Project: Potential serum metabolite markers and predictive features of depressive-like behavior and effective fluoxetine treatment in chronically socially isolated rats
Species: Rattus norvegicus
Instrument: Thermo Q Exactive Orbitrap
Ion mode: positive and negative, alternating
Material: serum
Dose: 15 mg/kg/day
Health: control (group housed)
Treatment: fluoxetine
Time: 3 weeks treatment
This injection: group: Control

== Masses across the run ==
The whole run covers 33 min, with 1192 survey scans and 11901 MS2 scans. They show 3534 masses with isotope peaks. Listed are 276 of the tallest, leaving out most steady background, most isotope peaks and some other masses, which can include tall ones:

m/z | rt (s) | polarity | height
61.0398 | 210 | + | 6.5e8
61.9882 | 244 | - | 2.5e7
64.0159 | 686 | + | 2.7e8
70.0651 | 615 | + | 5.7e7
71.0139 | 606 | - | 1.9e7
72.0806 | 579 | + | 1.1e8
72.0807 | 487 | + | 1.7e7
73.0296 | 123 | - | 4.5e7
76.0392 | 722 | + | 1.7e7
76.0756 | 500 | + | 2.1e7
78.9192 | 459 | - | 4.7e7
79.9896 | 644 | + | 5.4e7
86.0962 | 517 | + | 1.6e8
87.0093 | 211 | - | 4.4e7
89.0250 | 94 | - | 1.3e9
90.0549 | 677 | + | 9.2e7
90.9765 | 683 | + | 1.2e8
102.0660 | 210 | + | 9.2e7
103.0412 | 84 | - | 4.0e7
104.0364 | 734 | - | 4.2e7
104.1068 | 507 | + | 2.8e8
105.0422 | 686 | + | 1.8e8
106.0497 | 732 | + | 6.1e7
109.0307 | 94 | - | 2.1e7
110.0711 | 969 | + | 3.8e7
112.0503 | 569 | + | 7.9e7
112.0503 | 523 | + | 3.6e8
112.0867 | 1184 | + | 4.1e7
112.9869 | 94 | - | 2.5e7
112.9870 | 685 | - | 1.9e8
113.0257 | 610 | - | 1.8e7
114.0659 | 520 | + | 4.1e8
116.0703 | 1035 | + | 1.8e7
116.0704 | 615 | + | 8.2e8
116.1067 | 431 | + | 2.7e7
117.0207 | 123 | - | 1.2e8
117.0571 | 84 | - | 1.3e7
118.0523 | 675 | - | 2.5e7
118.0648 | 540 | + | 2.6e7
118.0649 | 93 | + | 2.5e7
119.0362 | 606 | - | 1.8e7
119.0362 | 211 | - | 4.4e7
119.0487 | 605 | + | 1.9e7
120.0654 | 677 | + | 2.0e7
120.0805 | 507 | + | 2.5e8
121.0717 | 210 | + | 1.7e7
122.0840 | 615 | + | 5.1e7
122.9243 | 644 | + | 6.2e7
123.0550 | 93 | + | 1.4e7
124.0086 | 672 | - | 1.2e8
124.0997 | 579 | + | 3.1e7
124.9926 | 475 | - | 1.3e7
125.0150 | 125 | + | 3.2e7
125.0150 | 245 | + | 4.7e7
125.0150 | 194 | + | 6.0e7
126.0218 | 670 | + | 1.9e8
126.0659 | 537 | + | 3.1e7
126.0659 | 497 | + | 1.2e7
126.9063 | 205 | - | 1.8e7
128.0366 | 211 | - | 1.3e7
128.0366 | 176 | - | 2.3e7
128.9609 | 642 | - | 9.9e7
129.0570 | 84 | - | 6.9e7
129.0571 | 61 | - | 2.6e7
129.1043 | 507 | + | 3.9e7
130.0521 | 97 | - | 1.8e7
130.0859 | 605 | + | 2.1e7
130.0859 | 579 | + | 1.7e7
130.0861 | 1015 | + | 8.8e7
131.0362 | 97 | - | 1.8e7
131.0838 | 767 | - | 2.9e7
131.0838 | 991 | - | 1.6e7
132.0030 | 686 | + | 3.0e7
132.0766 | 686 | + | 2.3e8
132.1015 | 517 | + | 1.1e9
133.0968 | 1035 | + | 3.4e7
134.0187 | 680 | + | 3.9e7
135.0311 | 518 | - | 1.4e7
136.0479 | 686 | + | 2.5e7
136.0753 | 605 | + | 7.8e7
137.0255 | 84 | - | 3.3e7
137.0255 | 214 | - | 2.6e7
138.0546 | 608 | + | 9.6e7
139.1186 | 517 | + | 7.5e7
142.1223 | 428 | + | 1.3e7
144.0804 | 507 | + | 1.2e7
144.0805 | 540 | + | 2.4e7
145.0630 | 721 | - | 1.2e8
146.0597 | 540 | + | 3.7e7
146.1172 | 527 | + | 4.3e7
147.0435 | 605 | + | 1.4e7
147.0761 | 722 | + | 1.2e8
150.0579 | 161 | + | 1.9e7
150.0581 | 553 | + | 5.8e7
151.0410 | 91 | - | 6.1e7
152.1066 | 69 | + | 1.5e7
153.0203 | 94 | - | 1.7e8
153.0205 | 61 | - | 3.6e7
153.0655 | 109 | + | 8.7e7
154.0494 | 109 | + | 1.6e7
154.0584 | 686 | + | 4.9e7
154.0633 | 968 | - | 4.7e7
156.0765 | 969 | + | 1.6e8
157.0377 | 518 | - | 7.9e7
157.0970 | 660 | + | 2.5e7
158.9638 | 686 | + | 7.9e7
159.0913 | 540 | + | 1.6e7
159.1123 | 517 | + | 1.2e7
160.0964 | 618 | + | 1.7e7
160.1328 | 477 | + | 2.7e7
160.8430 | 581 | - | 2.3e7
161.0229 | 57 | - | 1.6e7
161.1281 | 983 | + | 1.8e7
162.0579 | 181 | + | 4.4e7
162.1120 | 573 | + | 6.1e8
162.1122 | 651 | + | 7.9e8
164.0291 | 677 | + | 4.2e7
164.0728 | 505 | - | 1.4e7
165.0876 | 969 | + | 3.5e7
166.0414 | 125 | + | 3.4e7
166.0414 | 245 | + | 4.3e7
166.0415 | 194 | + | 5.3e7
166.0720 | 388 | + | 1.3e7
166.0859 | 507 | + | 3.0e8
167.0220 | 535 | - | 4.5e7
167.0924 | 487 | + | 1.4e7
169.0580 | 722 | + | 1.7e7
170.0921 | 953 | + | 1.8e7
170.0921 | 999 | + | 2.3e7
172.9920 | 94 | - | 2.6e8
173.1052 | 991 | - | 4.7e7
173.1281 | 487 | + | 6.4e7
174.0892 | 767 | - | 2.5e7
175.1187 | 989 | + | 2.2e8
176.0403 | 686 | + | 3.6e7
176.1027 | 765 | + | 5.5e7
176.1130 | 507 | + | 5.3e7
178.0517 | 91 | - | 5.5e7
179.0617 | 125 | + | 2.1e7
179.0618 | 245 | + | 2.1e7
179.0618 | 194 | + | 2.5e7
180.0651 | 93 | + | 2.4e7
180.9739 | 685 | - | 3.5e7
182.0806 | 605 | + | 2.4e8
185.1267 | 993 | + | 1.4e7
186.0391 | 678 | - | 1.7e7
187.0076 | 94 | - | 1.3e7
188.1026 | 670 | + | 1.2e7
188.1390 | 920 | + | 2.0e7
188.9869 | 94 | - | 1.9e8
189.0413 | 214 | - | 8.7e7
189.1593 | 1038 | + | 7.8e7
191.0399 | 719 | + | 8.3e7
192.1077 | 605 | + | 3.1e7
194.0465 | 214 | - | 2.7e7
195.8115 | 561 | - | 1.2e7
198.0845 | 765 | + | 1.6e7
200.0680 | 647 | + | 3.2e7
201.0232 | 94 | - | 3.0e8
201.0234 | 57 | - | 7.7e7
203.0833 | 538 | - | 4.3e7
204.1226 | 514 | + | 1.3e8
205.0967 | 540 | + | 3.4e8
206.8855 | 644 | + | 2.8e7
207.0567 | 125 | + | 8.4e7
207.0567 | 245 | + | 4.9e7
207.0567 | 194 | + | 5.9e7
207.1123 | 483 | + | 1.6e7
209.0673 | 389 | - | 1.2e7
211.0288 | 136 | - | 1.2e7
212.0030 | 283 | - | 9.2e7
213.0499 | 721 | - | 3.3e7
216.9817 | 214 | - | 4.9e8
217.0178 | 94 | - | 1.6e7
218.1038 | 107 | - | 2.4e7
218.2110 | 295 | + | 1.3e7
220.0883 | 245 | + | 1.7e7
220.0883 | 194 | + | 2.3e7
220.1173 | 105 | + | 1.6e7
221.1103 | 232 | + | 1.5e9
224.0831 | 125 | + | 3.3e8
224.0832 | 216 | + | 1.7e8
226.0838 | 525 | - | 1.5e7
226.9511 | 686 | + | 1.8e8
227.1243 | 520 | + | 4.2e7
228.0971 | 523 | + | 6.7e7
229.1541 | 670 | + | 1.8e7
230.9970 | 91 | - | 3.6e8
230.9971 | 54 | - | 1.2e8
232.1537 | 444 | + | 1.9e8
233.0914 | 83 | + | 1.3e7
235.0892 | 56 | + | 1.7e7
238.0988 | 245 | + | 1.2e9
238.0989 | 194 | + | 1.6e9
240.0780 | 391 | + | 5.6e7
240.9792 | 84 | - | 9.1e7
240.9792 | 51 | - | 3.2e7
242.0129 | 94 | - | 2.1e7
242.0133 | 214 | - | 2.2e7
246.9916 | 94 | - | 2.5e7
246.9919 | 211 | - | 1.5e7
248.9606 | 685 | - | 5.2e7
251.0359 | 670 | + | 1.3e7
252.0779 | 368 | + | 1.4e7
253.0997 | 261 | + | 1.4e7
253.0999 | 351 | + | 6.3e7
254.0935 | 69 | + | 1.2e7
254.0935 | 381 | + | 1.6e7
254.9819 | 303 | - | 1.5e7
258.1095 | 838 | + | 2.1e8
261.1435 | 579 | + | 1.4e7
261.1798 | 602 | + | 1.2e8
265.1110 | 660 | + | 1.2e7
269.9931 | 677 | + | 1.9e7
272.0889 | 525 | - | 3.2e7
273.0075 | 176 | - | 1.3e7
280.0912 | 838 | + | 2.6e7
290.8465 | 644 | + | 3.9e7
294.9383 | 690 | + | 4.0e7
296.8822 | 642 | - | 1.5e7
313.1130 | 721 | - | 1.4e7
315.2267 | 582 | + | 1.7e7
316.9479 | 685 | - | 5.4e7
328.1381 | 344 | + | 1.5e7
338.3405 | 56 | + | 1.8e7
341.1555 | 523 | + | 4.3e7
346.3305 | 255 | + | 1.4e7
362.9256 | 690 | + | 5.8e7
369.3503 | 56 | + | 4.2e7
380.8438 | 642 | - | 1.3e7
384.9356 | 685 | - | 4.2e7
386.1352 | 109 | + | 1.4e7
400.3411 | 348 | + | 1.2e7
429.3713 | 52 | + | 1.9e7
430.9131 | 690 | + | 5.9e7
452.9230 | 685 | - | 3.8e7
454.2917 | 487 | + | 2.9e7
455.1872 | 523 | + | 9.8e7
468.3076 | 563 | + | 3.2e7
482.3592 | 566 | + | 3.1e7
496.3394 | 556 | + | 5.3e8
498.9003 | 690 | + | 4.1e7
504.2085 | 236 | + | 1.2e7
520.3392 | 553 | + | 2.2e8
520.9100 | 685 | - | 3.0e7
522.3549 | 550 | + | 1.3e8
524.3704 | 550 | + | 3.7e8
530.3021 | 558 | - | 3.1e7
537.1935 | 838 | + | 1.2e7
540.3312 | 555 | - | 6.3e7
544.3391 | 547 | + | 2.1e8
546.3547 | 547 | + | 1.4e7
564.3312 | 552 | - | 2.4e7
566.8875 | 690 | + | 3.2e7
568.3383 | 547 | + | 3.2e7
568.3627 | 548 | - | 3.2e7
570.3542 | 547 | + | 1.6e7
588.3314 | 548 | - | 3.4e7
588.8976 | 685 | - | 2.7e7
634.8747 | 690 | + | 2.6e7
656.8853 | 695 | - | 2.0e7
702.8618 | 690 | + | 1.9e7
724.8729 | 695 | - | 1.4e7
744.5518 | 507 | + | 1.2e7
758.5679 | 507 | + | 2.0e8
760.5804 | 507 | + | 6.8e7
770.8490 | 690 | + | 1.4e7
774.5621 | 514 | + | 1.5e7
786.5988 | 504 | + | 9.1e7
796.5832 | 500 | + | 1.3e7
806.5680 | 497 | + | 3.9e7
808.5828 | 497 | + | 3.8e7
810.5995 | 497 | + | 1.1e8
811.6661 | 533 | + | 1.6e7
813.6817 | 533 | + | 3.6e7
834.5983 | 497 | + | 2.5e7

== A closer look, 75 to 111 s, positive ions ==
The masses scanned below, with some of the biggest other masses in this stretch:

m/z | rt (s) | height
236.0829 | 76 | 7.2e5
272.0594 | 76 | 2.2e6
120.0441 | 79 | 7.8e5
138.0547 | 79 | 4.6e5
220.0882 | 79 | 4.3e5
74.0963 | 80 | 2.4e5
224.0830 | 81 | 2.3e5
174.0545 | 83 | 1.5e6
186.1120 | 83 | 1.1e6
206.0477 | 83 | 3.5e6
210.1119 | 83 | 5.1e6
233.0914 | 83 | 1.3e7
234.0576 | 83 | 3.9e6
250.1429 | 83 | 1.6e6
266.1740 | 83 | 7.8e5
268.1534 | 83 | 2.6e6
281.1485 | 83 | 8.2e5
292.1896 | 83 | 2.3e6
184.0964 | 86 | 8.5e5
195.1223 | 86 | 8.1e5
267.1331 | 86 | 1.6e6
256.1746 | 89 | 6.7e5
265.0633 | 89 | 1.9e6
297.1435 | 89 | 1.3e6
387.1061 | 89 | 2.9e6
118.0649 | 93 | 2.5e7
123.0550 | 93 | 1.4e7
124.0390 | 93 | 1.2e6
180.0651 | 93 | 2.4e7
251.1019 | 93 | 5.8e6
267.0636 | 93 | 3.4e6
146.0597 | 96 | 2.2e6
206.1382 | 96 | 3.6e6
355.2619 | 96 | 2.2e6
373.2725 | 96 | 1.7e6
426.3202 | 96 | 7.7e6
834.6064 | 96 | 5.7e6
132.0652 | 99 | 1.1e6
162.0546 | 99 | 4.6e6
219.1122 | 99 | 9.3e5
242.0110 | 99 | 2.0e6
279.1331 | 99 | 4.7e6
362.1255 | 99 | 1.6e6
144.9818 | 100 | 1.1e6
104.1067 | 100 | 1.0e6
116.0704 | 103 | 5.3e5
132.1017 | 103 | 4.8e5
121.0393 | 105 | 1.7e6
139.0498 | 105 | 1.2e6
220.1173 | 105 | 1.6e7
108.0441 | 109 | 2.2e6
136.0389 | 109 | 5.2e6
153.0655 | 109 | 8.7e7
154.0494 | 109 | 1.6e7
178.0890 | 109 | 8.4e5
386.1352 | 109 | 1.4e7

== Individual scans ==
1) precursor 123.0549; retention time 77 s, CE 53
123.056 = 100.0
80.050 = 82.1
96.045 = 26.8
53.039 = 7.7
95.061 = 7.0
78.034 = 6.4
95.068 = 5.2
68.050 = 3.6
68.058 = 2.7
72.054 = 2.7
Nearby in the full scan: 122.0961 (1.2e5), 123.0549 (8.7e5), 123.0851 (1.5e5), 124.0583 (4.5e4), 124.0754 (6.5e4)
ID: C6H6N2O, seen as [M+H]+. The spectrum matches Nicotinamide, NC(=O)c1cccnc1 (MSI level 2). Could also be Isonicotinamide (NC(=O)c1ccncc1).

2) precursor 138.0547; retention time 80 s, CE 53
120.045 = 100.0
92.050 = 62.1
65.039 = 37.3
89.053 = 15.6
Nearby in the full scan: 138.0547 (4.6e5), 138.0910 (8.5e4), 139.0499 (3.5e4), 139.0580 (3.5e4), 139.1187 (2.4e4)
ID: Assigned ions: 120.045 C7H6NO+, 92.050 C6H6N+, 65.039 C5H5+. Ion formula C7H8NO2+; adduct and structure open. (p = 1.00) Class: Benzene and substituted derivatives.

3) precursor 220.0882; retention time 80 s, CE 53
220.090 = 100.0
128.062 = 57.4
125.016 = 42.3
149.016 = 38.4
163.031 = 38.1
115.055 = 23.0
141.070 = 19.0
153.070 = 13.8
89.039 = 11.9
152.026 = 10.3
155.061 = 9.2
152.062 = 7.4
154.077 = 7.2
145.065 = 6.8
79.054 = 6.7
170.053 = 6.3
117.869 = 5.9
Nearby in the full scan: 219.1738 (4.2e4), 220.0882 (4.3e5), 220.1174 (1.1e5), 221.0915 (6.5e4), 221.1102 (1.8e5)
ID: Ion formula C13H15ClN+; adduct and structure open. (p = 0.98)

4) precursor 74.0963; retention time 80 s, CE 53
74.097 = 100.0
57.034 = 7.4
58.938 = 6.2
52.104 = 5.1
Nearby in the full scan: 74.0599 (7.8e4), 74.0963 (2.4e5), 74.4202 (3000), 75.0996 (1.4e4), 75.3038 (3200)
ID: Ion formula C4H12N+; adduct and structure open. A better scan would help confirm this.

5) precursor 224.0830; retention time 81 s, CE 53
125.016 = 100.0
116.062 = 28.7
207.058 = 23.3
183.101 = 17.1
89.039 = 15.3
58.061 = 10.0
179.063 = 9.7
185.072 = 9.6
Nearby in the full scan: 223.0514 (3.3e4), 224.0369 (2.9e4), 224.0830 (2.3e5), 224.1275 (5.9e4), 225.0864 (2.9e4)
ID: Ion formula C12H15ClNO+; adduct and structure open. (p = 1.00)

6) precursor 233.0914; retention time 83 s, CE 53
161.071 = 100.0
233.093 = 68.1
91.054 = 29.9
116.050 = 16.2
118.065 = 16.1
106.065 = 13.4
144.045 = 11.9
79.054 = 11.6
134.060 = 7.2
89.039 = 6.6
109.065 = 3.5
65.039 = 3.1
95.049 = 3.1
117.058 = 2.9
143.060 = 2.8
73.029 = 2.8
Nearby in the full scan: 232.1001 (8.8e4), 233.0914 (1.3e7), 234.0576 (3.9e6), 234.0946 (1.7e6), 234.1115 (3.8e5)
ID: Likely formula C12H12N2O3 ([M+H]+, ion C12H13N2O3+). (p = 1.00).
Chance of each structure for C12H12N2O3 [M+H]+: 3-(8-methyl-4-oxoquinazolin-3-yl)propanoic acid, Cc1cccc2c(=O)n(CCC(=O)O)cnc12: 44%; 3-(6-methyl-4-oxoquinazolin-3-yl)propanoic acid, Cc1ccc2ncn(CCC(=O)O)c(=O)c2c1: 6%; 3-(5-methyl-4-oxoquinazolin-3-yl)propanoic acid, Cc1cccc2ncn(CCC(=O)O)c(=O)c12: 4%; something else: 46%

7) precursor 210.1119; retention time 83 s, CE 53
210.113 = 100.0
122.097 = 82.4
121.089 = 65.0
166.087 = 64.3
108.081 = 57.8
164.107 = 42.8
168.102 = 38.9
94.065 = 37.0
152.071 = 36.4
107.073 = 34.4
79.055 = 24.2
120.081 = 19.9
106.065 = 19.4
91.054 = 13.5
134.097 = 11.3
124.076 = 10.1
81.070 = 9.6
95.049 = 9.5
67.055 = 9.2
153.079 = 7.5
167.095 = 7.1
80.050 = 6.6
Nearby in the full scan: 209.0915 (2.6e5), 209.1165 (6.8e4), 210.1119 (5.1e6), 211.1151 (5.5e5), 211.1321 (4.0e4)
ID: Fragments: 168.102 C9H14NO2+, 166.087 C9H12NO2+, 164.107 C10H14NO+, 122.097 C8H12N+, 108.081 C7H10N+, 94.065 C6H8N+. Likely formula C11H15NO3 ([M+H]+, ion C11H16NO3+). (p = 0.76)

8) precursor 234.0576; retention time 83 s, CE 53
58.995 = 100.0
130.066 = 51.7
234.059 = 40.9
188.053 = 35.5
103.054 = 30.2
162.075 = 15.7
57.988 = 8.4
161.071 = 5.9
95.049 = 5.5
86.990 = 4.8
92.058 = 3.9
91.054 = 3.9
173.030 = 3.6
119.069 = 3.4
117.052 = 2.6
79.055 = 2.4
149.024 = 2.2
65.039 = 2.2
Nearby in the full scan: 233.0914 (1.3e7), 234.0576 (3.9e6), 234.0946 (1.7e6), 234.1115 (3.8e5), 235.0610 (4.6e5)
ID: Assigned product ions: 188.053 C11H10NS+, 130.066 C9H8N+, 103.054 C8H7+, 58.995 C2H3S+. Likely formula C12H11NO2S ([M+H]+, ion C12H12NO2S+). (p = 0.97).
Chance of each structure for C12H11NO2S [M+H]+: O=C(O)C1CSC(C=Cc2ccccc2)=N1 (in silico): 11%; something else: 89%

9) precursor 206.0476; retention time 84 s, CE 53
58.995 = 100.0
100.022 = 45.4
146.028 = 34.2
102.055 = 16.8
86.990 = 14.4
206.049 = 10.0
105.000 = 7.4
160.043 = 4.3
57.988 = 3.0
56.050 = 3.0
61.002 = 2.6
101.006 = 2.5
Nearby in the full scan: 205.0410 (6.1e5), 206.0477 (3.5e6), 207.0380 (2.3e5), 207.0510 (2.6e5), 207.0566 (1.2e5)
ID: Ion formula C7H12NO4S+; adduct and structure open. (p = 1.00) Class: Carboxylic acids and derivatives.

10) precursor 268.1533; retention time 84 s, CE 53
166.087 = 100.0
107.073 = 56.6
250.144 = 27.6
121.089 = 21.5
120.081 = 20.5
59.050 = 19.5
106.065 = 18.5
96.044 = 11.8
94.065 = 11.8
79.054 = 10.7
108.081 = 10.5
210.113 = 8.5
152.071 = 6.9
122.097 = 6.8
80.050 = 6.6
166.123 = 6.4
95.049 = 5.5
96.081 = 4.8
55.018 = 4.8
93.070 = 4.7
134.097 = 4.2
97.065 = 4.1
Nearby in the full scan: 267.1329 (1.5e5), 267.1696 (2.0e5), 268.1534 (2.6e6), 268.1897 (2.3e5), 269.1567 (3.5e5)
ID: Best ion formula, uncertain: C14H22NO4+. This ion alone may not settle the call. (p = 0.83)

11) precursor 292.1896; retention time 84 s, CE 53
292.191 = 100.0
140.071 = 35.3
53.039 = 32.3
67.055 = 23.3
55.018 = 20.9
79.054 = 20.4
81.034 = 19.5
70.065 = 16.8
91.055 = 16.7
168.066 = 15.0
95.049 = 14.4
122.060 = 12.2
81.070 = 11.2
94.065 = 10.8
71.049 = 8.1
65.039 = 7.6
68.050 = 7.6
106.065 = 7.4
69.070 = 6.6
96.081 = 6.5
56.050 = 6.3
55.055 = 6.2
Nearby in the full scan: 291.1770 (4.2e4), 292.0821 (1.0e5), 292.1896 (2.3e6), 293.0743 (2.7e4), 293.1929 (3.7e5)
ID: Ion C17H26NO3+; neutral C17H25NO3, RDBE 6; structure open.

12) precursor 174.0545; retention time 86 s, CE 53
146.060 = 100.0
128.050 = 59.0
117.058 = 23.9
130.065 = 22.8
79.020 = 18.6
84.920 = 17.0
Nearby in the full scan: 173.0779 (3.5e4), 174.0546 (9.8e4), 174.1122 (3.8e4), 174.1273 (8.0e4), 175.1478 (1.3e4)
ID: Ion formula C10H8NO2+; adduct and structure open. (p = 0.99)

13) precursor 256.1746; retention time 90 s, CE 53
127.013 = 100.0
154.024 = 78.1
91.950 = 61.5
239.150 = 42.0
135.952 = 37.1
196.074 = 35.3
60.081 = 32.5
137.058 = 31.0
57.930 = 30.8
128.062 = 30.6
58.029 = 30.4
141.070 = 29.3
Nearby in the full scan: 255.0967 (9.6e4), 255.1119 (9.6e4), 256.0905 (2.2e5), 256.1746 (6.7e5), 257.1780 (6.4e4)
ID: Best ion formula, uncertain: C10H26NO6+. A better scan would help confirm this.

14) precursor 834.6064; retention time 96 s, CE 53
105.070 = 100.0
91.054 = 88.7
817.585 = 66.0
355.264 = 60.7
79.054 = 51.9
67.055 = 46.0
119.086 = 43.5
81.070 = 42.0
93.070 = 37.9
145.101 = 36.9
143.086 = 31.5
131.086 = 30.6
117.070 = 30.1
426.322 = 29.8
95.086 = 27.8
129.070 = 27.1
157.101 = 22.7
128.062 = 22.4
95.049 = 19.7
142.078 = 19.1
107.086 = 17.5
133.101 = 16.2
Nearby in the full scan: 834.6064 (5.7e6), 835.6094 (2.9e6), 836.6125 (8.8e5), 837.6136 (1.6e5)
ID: [2M+NH4]+ of C24H40O5; probably cholic acid, CC(CCC(=O)O)C1CCC2C3C(O)CC4CC(O)CCC4(C)C3CC(O)C12C or a near isomer. This ion alone may not settle the call. (p = 0.73)

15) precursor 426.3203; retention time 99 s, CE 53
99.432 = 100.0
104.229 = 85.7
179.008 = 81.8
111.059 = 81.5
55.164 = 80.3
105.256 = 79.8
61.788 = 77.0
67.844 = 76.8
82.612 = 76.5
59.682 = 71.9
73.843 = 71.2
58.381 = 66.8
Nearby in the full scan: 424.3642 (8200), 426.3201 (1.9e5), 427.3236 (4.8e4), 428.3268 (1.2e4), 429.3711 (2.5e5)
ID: Ion formula C24H44NO5+; adduct and structure open. A better scan would help confirm this. Much of the strong signal is not assigned to this ion.

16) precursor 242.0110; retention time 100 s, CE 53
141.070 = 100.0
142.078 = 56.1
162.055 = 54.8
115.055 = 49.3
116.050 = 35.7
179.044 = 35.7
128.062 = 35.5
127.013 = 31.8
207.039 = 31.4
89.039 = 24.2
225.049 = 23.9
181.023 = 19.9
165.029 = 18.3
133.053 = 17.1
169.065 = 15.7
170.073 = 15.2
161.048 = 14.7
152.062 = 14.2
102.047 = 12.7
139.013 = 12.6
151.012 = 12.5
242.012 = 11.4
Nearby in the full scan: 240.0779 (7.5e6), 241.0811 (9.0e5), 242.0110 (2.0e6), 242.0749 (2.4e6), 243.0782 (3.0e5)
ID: Ion formula C9H8NO5S+; adduct and structure open. A better scan would help confirm this. Much of the strong signal is not assigned to this ion. The spectrum may be mixed.

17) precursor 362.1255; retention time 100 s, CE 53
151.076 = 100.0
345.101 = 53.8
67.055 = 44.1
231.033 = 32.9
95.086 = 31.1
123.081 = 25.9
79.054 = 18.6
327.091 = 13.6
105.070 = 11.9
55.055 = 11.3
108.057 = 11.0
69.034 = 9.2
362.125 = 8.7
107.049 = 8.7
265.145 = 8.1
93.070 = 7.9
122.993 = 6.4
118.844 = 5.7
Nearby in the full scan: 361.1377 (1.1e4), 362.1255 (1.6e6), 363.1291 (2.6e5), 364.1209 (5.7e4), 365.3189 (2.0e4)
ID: [M+NH4]+ of C15H20O7S; best candidate, uncertain: gamma-CEHC sulfate, Cc1c(OS(=O)(=O)O)cc2c(c1C)OC(C)(CCC(=O)O)CC2. (p = 0.54).
Chance of each structure for C15H20O7S [M+NH4]+: gamma-CEHC sulfate, Cc1c(OS(=O)(=O)O)cc2c(c1C)OC(C)(CCC(=O)O)CC2: 54%; something else: 46%

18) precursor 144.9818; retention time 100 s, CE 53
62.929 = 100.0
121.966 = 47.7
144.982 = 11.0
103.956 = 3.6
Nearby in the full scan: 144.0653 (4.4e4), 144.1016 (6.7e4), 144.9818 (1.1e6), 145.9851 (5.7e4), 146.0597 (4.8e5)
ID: Likely inorganic or metal-containing ion. (p = 0.80)

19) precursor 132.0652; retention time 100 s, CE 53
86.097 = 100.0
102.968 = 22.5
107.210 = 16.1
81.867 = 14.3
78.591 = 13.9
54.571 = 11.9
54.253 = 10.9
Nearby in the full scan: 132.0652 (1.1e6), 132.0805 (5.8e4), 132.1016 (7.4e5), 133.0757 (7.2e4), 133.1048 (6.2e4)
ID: Best ion formula, uncertain: C5H10NO3+. Much of the strong signal is not assigned to this ion.

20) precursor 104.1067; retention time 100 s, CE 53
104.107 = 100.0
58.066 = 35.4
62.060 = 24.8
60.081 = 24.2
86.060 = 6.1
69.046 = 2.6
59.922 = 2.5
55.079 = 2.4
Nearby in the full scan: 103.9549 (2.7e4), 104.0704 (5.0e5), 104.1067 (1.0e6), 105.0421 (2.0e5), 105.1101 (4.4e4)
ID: [M]+ of C5H14NO; probably Choline, C[N+](C)(C)CCO or a near isomer. (p = 0.80).
Chance of each structure for C5H14NO [M]+: Choline, C[N+](C)(C)CCO: 46%; something else: 54%

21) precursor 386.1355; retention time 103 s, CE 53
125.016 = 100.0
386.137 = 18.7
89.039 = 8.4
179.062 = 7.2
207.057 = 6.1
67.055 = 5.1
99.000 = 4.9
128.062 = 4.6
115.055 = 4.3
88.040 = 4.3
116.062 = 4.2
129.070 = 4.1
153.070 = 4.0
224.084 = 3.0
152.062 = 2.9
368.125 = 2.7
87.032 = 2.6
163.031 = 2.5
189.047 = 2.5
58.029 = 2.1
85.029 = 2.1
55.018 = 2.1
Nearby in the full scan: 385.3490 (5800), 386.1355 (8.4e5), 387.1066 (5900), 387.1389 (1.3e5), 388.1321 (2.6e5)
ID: Tentative formulas, best first: C17H25NO7P+ 0.69; C18H25ClNO6+ 0.31. The first would be C17H24NO7P as [M+H]+.

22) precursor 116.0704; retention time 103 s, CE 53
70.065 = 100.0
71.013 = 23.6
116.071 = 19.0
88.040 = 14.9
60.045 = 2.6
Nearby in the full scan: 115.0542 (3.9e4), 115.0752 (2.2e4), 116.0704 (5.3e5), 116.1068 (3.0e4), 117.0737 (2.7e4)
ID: Likely formula C5H9NO2 ([M+H]+, ion C5H10NO2+). (p = 0.88).
Chance of each structure for C5H9NO2 [M+H]+: Proline, O=C(O)C1CCCN1: 41%; something else: 59%

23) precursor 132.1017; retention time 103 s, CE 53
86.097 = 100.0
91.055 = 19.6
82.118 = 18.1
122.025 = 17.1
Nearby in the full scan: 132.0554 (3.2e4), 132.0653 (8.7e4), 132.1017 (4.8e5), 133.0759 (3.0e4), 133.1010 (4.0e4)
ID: Likely formula C6H13NO2 ([M+H]+, ion C6H14NO2+). (p = 0.77). Class: Carboxylic acids and derivatives.
Chance of each structure for C6H13NO2 [M+H]+: Leucine, CC(C)CC(N)C(=O)O: 34%; Isoleucine, CCC(C)C(N)C(=O)O: 4%; something else: 62%

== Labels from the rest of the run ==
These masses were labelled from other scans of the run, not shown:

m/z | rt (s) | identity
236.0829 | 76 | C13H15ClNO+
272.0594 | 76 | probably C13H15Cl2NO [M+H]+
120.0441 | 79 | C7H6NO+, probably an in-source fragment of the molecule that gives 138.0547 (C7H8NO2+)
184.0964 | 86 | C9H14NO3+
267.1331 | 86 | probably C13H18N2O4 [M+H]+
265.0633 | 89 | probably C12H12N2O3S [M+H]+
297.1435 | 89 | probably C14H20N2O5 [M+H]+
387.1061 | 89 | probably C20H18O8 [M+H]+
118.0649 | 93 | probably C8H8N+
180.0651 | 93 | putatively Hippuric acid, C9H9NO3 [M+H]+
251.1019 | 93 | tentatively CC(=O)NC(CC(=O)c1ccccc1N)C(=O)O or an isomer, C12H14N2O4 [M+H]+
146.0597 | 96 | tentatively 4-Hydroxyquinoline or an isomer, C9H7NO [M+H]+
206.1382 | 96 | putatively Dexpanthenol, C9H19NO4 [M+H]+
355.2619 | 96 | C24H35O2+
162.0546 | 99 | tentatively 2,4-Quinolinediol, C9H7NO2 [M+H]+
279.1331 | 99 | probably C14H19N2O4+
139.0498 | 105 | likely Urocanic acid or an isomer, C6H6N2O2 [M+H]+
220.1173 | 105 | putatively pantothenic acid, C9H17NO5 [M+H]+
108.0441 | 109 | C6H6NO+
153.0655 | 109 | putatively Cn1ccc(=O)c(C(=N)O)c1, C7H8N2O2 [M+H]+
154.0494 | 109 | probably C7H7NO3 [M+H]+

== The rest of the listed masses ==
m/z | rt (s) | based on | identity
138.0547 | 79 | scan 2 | C7H8NO2+
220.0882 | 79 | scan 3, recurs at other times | C13H15ClN+ (perhaps background, or a peak's tail)
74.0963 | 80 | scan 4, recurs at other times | probably C4H12N+ (perhaps background, or a peak's tail)
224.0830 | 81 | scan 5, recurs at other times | C12H15ClNO+ (perhaps background, or a peak's tail)
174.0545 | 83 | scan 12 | C10H8NO2+
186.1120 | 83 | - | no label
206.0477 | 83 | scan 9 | C7H12NO4S+
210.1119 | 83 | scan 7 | probably C11H15NO3 [M+H]+
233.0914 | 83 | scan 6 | probably C12H12N2O3 [M+H]+
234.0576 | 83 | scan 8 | probably C12H11NO2S [M+H]+
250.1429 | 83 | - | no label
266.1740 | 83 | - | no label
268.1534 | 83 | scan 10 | tentatively C14H22NO4+
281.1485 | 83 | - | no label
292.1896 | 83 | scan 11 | C17H26NO3+
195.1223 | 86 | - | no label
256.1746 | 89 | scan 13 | tentatively C10H26NO6+
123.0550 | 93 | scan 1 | putatively Nicotinamide or an isomer, C6H6N2O [M+H]+
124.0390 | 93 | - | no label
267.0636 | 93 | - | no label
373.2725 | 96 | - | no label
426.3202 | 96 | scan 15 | probably C24H44NO5+ (the spectrum may be mixed)
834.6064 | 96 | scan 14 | likely cholic acid or an isomer, C24H40O5 [2M+NH4]+
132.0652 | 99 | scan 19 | tentatively C5H10NO3+ (the spectrum may be mixed)
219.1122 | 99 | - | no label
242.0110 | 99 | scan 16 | probably C9H8NO5S+ (the spectrum may be mixed)
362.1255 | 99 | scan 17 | tentatively gamma-CEHC sulfate, C15H20O7S [M+NH4]+
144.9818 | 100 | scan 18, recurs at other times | probably an inorganic or metal-containing ion (perhaps background, or a peak's tail)
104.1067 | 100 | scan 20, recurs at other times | likely Choline or an isomer, C5H14NO [M]+ (perhaps background, or a peak's tail)
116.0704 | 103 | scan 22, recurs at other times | probably C5H9NO2 [M+H]+ (perhaps background, or a peak's tail)
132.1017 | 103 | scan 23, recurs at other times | probably C6H13NO2 [M+H]+ (perhaps background, or a peak's tail)
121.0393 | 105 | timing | probably [M+H-H2O]+ of the molecule that gives 139.0498 (likely Urocanic acid or an isomer)
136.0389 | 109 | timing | probably [M+H-NH3]+ of the molecule that gives 153.0655 (putatively Cn1ccc(=O)c(C(=N)O)c1)
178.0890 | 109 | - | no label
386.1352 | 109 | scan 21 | no label

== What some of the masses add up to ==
- At 105 s, 2 masses probably come from one molecule, likely Urocanic acid or an isomer (C6H6N2O2): 139.0498 [M+H]+ and 121.0393 [M+H-H2O]+.
- At 109 s, 2 masses probably come from one molecule, putatively Cn1ccc(=O)c(C(=N)O)c1 (C7H8N2O2): 153.0655 [M+H]+ and 136.0389 [M+H-NH3]+.